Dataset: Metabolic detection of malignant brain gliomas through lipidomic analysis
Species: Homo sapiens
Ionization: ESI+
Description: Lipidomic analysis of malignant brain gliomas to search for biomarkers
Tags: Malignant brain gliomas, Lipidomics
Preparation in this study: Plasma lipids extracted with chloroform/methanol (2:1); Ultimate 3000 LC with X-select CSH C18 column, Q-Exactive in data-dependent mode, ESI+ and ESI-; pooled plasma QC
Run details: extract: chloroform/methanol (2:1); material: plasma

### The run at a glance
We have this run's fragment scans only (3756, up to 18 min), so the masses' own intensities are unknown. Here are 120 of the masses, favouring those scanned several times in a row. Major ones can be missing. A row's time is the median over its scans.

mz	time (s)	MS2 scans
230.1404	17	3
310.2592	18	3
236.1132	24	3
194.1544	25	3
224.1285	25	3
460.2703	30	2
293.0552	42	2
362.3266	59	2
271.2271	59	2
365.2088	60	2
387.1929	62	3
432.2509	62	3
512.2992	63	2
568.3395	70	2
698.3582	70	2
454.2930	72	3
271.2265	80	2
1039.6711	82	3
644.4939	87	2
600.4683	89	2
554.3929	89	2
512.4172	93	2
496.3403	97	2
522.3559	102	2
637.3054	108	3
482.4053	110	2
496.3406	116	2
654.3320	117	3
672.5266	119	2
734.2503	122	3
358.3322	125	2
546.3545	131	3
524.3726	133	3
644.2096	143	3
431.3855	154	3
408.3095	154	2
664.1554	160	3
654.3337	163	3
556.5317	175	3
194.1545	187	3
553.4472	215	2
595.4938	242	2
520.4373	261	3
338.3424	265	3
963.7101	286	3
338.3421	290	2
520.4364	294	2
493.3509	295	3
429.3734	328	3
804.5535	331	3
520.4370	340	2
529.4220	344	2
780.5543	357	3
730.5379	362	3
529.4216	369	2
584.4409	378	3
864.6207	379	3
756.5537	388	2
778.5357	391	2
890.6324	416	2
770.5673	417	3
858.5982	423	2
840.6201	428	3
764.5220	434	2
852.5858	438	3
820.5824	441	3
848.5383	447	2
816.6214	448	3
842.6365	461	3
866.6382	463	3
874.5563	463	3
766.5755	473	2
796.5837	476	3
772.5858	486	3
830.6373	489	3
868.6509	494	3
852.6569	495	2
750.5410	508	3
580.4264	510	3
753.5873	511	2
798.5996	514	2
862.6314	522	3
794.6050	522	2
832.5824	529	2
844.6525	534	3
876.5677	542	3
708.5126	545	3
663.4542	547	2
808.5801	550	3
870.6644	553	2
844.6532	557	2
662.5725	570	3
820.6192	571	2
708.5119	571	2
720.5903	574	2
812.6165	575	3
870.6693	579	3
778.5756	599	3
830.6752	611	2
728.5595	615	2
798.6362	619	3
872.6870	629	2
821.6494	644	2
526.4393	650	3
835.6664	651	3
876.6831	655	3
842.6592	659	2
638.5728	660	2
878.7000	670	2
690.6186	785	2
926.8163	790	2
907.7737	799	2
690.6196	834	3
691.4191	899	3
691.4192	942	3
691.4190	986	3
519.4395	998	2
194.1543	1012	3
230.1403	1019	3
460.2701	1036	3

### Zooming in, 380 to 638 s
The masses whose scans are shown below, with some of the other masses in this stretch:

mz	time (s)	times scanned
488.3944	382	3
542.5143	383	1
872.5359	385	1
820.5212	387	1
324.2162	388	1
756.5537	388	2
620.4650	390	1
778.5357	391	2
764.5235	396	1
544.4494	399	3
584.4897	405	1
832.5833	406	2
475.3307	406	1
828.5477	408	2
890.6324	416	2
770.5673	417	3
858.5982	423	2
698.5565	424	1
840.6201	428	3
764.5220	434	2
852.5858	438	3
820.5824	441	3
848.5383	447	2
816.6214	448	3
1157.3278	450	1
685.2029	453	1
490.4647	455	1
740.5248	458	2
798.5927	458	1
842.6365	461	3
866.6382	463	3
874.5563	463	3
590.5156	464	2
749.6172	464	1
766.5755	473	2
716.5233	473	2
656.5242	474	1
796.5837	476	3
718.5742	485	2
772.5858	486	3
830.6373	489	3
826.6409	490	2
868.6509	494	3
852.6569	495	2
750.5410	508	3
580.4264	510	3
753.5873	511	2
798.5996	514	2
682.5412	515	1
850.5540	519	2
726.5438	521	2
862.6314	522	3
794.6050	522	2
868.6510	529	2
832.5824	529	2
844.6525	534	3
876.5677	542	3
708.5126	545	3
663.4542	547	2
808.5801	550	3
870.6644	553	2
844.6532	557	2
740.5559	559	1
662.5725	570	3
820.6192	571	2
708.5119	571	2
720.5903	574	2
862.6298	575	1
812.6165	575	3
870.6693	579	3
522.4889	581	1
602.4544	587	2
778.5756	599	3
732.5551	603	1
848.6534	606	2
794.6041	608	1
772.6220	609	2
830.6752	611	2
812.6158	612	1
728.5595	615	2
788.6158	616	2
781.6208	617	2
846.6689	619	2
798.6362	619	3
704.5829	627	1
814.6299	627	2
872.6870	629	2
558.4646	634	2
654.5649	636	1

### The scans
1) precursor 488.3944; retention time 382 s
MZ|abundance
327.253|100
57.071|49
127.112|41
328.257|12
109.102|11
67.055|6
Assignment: Best ion formula, uncertain: C27H54NO6+.
Peak formulas, by exact mass:
  57.071 C4H9+
  67.055 C5H7+
  109.102 C8H13+
  127.112 C8H15O+
  327.253 C19H35O4+

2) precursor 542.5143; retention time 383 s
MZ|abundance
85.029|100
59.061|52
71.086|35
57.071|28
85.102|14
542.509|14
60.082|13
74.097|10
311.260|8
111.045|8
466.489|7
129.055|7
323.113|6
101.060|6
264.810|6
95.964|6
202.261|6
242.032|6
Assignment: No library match. Formula: undetermined. Small ions: 85.102 C6H13+, 85.029 C4H5O2+, 74.097 C4H12N+, 71.086 C5H11+, 60.082 C3H10N+, 59.061 C2H7N2+, 57.071 C4H9+.

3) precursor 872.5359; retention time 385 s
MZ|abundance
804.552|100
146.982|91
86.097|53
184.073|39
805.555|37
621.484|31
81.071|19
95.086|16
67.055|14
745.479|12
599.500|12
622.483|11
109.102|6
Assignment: Best ion formula, uncertain: C47H80NNaO10P+. This ion alone may not settle the call. Estimated probability 0.70.
Peak formulas, by exact mass:
  67.055 C5H7+
  81.071 C6H9+
  86.097 C5H12N+
  95.086 C7H11+
  109.102 C8H13+
  146.982 C2H5NaO4P+
  745.479 C41H71NaO8P+

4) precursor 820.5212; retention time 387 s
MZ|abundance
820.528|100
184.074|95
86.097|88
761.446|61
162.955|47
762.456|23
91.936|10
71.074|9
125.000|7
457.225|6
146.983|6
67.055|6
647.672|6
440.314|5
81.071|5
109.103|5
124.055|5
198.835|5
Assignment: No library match. Formula: undetermined. Small ions: 109.103 C8H13+, 86.097 C5H12N+, 81.071 C6H9+, 67.055 C5H7+.

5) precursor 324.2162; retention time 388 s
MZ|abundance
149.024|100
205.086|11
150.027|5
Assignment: Tentatively 2-O-(3-methylbutyl) 1-O-pentyl benzene-1,2-dicarboxylate, CCCCCOC(=O)c1ccccc1C(=O)OCCC(C)C or a related isomer (C18H26O4, [M+NH4]+). Estimated probability 0.51. Likely class: Benzene and substituted derivatives.
Peak formulas, by exact mass:
  149.024 C8H5O3+

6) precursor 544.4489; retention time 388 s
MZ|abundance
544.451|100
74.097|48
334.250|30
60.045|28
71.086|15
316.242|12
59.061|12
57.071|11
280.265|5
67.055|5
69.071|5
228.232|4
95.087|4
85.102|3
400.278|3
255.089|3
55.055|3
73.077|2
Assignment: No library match. Ranked ion formulas (unconfirmed): C33H58N3O3+ 0.28. Small ions: 95.087 C7H11+, 85.102 C6H13+, 74.097 C4H12N+, 71.086 C5H11+, 69.071 C5H9+, 67.055 C5H7+, 60.045 C2H6NO+, 59.061 C2H7N2+, 57.071 C4H9+, 55.055 C4H7+.

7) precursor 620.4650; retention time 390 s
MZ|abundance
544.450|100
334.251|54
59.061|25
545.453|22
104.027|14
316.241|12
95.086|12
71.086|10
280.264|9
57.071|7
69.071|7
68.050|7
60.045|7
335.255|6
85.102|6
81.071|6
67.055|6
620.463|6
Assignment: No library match. Ranked ion formulas (unconfirmed): C35H62N3O6+ 0.39. Small ions: 95.086 C7H11+, 85.102 C6H13+, 81.071 C6H9+, 71.086 C5H11+, 69.071 C5H9+, 68.050 C4H6N+, 67.055 C5H7+, 60.045 C2H6NO+, 59.061 C2H7N2+, 57.071 C4H9+.

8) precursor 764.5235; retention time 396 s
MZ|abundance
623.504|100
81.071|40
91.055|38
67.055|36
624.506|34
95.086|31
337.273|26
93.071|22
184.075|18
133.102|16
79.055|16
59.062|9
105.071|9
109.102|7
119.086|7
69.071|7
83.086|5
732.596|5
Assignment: Composition C43H75NO8P+; not identified further. Estimated probability 1.00. Likely class: Glycerophospholipids.
Peak formulas, by exact mass:
  67.055 C5H7+
  69.071 C5H9+
  79.055 C6H7+
  81.071 C6H9+
  83.086 C6H11+
  91.055 C7H7+
  93.071 C7H9+
  95.086 C7H11+
  105.071 C8H9+
  109.102 C8H13+
  119.086 C9H11+
  133.102 C10H13+
  184.075 C5H15NO4P+

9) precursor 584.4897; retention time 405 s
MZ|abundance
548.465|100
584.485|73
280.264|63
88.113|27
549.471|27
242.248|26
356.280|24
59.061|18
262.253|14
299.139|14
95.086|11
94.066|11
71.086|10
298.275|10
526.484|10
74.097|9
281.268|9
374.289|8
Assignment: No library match. Formula: undetermined. Small ions: 95.086 C7H11+, 94.066 C6H8N+, 88.113 C5H14N+, 74.097 C4H12N+, 71.086 C5H11+, 59.061 C2H7N2+.

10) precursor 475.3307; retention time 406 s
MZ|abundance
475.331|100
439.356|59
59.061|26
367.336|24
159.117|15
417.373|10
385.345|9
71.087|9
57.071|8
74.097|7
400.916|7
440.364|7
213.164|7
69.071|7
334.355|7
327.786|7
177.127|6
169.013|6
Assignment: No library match. Formula: undetermined. Mass differences fit HCl to 439.356. Small ions: 159.117 C12H15+, 74.097 C4H12N+, 71.087 C5H11+, 69.071 C5H9+, 59.061 C2H7N2+, 57.071 C4H9+.

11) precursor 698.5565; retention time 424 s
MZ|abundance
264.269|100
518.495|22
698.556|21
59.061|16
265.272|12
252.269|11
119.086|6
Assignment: Fragments are those of a hexosylceramide. Mass fits HexCer 18:1;O2/16:1, C40H75NO8, as [M+H]+. Double-bond positions are not determined.
Peak formulas, by exact mass:
  119.086 C9H11+
  252.269 C17H34N+
  264.269 C18H34N+
  518.495 C34H64NO2+
  698.556 C40H76NO8+ (precursor)

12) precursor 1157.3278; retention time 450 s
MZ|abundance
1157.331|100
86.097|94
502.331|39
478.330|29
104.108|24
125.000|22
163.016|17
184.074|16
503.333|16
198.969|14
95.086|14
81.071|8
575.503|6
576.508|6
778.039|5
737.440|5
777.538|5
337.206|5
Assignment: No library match. Formula: undetermined. Small ions: 104.108 C5H14NO+, 95.086 C7H11+, 86.097 C5H12N+, 81.071 C6H9+.

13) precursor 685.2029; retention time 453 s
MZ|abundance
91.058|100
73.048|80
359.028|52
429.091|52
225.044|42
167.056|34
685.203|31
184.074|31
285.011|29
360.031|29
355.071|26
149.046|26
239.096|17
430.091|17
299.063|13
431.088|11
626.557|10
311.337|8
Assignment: Reads as siloxane background ion. Estimated probability 0.95.

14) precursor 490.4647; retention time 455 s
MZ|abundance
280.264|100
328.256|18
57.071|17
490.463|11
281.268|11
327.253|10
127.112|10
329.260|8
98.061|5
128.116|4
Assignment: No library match. Ranked ion formulas (unconfirmed): C32H60NO2+ 0.46. Small ions: 98.061 C5H8NO+, 57.071 C4H9+.

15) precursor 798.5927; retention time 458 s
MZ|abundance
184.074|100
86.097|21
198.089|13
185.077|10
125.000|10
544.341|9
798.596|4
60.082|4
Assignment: Best ion formula, uncertain: C45H83NO8P+.

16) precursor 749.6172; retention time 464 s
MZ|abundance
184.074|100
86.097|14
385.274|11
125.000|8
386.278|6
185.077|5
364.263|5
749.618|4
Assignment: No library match. Ranked ion formulas (unconfirmed): C41H86N2O7P+ 0.36. Small ions: 86.097 C5H12N+.

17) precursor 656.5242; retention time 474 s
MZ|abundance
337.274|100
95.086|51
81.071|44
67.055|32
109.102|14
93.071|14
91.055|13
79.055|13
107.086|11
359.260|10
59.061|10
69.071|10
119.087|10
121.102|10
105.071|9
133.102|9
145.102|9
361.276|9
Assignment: Ion C41H70NO5+, likely [M+NH4]+ of C41H66O5; structure open. Estimated probability 0.92. Likely class: Glycerolipids.
Peak formulas, by exact mass:
  67.055 C5H7+
  69.071 C5H9+
  79.055 C6H7+
  81.071 C6H9+
  91.055 C7H7+
  93.071 C7H9+
  95.086 C7H11+
  105.071 C8H9+
  107.086 C8H11+
  109.102 C8H13+
  119.087 C9H11+
  121.102 C9H13+
  133.102 C10H13+
  145.102 C11H13+
  337.274 C21H37O3+
  359.260 C23H35O3+
  361.276 C23H37O3+

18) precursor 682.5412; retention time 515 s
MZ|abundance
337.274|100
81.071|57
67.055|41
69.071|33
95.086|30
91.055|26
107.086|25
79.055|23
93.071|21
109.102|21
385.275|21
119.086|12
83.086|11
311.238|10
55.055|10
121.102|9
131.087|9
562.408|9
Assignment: Ion C43H72NO5+, likely [M+NH4]+ of C43H68O5; structure open. Estimated probability 0.97. Likely class: Glycerolipids.
Peak formulas, by exact mass:
  55.055 C4H7+
  67.055 C5H7+
  69.071 C5H9+
  79.055 C6H7+
  81.071 C6H9+
  83.086 C6H11+
  91.055 C7H7+
  93.071 C7H9+
  95.086 C7H11+
  107.086 C8H11+
  109.102 C8H13+
  119.086 C9H11+
  121.102 C9H13+
  131.087 C10H11+
  311.238 C22H31O+
  337.274 C21H37O3+
  385.275 C25H37O3+

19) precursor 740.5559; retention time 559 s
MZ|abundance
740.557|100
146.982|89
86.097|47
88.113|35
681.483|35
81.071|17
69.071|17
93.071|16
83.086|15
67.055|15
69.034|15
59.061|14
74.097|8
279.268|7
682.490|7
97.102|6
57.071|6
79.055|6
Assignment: Ion C40H80NNaO7P+, likely [M+Na]+ of C40H80NO7P; structure open. Estimated probability 0.90. Likely class: Glycerophospholipids.
Peak formulas, by exact mass:
  57.071 C4H9+
  67.055 C5H7+
  69.034 C4H5O+
  69.071 C5H9+
  74.097 C4H12N+
  79.055 C6H7+
  81.071 C6H9+
  83.086 C6H11+
  86.097 C5H12N+
  88.113 C5H14N+
  93.071 C7H9+
  97.102 C7H13+
  146.982 C2H5NaO4P+
  681.483 C37H71NaO7P+ (loss of C3H9N)
  740.557 C40H80NNaO7P+ (precursor)

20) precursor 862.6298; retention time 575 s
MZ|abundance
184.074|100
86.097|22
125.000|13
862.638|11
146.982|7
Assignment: Ion C50H89NO8P+, likely [M+H]+ of C50H88NO8P; structure open. Estimated probability 0.93.
Peak formulas, by exact mass:
  86.097 C5H12N+
  125.000 C2H6O4P+
  184.074 C5H15NO4P+
  862.638 C50H89NO8P+ (precursor)

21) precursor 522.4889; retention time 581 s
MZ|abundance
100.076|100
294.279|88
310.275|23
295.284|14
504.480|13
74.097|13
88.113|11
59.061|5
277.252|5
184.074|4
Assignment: C33H64NO3+ fits the precursor's mass; [M+H]+ of C33H63NO3. Structure not assigned.
Peak formulas, by exact mass:
  74.097 C4H12N+
  88.113 C5H14N+
  100.076 C5H10NO+
  294.279 C19H36NO+
  310.275 C19H36NO2+
  504.480 C33H62NO2+ (loss of H2O)

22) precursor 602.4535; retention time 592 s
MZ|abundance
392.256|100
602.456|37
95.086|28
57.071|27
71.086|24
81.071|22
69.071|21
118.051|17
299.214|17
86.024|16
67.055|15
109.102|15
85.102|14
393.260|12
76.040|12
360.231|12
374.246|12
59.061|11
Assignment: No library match. Ranked ion formulas (unconfirmed): C33H65NO6P+ 0.51; C35H60N3O5+ 0.09. If C33H65NO6P+: fragments: 392.256 C19H39NO5P+, 374.246 C19H37NO4P+, 360.231 C18H35NO4P+, 118.051 C4H8NO3+, 109.102 C8H13+, 95.086 C7H11+, 86.024 C3H4NO2+, 85.102 C6H13+, 81.071 C6H9+, 76.040 C2H6NO2+, 71.086 C5H11+, 69.071 C5H9+, 67.055 C5H7+, 57.071 C4H9+.

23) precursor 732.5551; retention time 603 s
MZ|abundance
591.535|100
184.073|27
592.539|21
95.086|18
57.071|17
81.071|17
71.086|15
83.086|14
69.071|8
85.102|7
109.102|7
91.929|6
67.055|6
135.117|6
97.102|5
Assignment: Composition C40H79NO8P+; not identified further. Estimated probability 1.00. Likely class: Glycerophospholipids.
Peak formulas, by exact mass:
  57.071 C4H9+
  67.055 C5H7+
  69.071 C5H9+
  71.086 C5H11+
  81.071 C6H9+
  83.086 C6H11+
  85.102 C6H13+
  95.086 C7H11+
  97.102 C7H13+
  109.102 C8H13+
  135.117 C10H15+
  184.073 C5H15NO4P+
  591.535 C38H71O4+

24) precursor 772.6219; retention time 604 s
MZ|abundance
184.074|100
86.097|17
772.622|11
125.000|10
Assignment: Level 3: PC O-36:2 | C44H86NO7P | [M+H]+.
Peak formulas, by exact mass:
  86.097 C5H12N+
  125.000 C2H6O4P+
  184.074 C5H15NO4P+
  772.622 C44H87NO7P+ (precursor)

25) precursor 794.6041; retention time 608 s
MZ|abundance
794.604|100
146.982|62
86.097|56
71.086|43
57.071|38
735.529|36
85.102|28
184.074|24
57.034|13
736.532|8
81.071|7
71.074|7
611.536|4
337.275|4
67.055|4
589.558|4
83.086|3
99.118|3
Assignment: Elutes with scan 24, and the two masses fit one molecule, C44H86NO7P, as [M+H]+ there and [M+Na]+ here. Lipid PC O-36:2 (C44H86NO7P, [M+Na]+); chains and positions are not fixed. This ion alone may not settle the call. Estimated probability 0.90.
Peak formulas, by exact mass:
  57.034 C3H5O+
  57.071 C4H9+
  67.055 C5H7+
  71.086 C5H11+
  81.071 C6H9+
  83.086 C6H11+
  85.102 C6H13+
  86.097 C5H12N+
  99.118 C7H15+
  146.982 C2H5NaO4P+
  735.529 C41H77NaO7P+ (loss of C3H9N)
  794.604 C44H86NNaO7P+ (precursor)

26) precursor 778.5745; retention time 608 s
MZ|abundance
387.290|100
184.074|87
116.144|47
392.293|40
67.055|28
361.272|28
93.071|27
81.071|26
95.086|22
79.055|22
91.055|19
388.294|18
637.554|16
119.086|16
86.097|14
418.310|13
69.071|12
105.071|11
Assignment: Composition C45H81NO7P+; not identified further. Estimated probability 0.99.
Peak formulas, by exact mass:
  67.055 C5H7+
  69.071 C5H9+
  79.055 C6H7+
  81.071 C6H9+
  86.097 C5H12N+
  91.055 C7H7+
  93.071 C7H9+
  95.086 C7H11+
  105.071 C8H9+
  116.144 C7H18N+
  119.086 C9H11+
  184.074 C5H15NO4P+
  387.290 C25H39O3+
  392.293 C20H43NO4P+
  418.310 C22H45NO4P+

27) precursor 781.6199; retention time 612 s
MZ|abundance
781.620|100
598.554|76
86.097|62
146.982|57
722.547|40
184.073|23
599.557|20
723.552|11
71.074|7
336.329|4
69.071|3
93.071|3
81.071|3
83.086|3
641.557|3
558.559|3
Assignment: Composition C43H87N2NaO6P+; not identified further. Estimated probability 0.92. Likely class: Sphingolipids.
Peak formulas, by exact mass:
  69.071 C5H9+
  81.071 C6H9+
  83.086 C6H11+
  86.097 C5H12N+
  93.071 C7H9+
  146.982 C2H5NaO4P+
  336.329 C22H42NO+
  558.559 C36H73NNaO+
  722.547 C40H78NNaO6P+ (loss of C3H9N)
  781.620 C43H87N2NaO6P+ (precursor)

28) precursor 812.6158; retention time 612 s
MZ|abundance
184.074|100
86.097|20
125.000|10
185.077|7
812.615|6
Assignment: Lipid PC 38:3 (C46H86NO8P, [M+H]+); chains and positions are not fixed. Estimated probability 0.97.
Peak formulas, by exact mass:
  86.097 C5H12N+
  125.000 C2H6O4P+
  184.074 C5H15NO4P+
  812.615 C46H87NO8P+ (precursor)

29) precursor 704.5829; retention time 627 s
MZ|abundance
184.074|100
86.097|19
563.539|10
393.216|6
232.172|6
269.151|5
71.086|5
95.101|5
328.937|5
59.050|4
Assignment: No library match. Formula: undetermined. Small ions: 86.097 C5H12N+, 71.086 C5H11+.

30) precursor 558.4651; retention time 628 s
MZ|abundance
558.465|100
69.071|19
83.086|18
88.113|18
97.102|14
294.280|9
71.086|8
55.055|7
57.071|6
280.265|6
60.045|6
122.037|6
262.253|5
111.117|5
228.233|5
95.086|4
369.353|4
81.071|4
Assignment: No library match. Ranked ion formulas (unconfirmed): C32H65NO4P+ 0.25. Small ions: 111.117 C8H15+, 97.102 C7H13+, 95.086 C7H11+, 88.113 C5H14N+, 83.086 C6H11+, 81.071 C6H9+, 71.086 C5H11+, 69.071 C5H9+, 60.045 C2H6NO+, 57.071 C4H9+, 55.055 C4H7+.

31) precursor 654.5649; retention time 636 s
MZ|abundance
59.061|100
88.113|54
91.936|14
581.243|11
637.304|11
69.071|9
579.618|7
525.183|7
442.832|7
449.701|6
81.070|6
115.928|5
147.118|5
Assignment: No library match. Formula: undetermined. Small ions: 147.118 C11H15+, 88.113 C5H14N+, 81.070 C6H9+, 69.071 C5H9+, 59.061 C2H7N2+.

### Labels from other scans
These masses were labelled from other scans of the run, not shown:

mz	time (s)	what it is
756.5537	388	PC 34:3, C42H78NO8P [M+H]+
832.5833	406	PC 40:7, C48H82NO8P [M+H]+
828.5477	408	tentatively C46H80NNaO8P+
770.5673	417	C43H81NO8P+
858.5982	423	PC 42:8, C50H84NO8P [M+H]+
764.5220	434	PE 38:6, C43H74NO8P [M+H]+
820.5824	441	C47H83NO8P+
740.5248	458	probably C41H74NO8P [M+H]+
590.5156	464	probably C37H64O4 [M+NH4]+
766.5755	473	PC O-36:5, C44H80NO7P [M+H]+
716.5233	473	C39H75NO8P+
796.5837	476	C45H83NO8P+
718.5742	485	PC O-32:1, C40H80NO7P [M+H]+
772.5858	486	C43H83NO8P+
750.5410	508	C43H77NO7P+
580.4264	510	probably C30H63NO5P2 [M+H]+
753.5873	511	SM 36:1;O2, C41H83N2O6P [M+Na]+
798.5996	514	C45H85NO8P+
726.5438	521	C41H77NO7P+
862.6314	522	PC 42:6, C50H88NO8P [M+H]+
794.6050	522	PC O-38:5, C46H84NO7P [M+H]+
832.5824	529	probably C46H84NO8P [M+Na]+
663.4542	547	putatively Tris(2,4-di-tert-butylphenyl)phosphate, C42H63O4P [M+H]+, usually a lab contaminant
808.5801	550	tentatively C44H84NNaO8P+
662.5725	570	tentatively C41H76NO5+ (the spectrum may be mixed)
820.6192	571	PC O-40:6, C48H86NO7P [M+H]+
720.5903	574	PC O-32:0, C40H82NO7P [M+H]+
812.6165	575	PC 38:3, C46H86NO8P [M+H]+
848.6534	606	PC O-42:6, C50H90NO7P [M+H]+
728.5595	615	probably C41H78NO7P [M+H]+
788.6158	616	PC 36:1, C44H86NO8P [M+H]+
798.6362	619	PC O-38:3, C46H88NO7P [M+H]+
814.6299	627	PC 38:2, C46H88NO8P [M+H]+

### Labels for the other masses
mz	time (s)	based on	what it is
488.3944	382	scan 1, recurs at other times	tentatively C27H54NO6+ (perhaps background, or a peak's tail)
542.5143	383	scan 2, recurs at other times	not assigned (perhaps background, or a peak's tail)
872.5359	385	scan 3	tentatively C47H80NNaO10P+
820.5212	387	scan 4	not assigned
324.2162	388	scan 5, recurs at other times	tentatively 2-O-(3-methylbutyl) 1-O-pentyl benzene-1,2-dicarboxylate or an isomer, C18H26O4 [M+NH4]+, usually a lab contaminant (perhaps background, or a peak's tail)
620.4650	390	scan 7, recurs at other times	not assigned (perhaps background, or a peak's tail)
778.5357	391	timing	probably [M+Na]+ of the molecule that gives 756.5537 (PC 34:3)
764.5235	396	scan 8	C43H75NO8P+
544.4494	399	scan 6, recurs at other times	not assigned (perhaps background, or a peak's tail)
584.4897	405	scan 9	not assigned
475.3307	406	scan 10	not assigned
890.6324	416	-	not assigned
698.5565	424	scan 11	HexCer 18:1;O2/16:1, C40H75NO8 [M+H]+
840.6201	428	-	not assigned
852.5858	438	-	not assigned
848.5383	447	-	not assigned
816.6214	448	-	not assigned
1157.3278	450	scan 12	not assigned
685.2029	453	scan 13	probably a siloxane background ion
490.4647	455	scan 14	not assigned
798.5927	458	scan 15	perhaps an isotope peak of C45H83NO8P+
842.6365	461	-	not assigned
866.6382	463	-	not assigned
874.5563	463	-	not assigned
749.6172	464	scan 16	not assigned
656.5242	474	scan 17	probably C41H66O5 [M+NH4]+
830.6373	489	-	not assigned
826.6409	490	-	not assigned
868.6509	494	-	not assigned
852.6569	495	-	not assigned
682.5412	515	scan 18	probably C43H68O5 [M+NH4]+
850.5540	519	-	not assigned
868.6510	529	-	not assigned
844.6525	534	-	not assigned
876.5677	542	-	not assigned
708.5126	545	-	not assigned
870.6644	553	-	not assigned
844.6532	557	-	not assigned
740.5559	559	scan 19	probably C40H80NO7P [M+Na]+
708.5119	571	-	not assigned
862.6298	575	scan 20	probably C50H88NO8P [M+H]+
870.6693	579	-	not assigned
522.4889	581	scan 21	probably C33H63NO3 [M+H]+
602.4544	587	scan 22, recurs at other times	not assigned (perhaps background, or a peak's tail)
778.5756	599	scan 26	C45H81NO7P+
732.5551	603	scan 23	C40H79NO8P+
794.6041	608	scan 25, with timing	probably [M+Na]+ of the molecule that gives 772.6220 (PC O-36:2)
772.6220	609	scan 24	PC O-36:2, C44H86NO7P [M+H]+
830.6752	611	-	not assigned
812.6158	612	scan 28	PC 38:3, C46H86NO8P [M+H]+
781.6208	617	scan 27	C43H87N2NaO6P+
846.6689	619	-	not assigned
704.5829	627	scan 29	not assigned
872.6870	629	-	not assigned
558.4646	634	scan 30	not assigned
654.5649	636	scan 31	not assigned

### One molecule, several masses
- At 388 s, 2 masses probably come from one molecule, PC 34:3 (C42H78NO8P): 756.5537 [M+H]+ and 778.5357 [M+Na]+.
- At 609 s, 2 masses probably come from one molecule, PC O-36:2 (C44H86NO7P): 772.6220 [M+H]+ and 794.6041 [M+Na]+.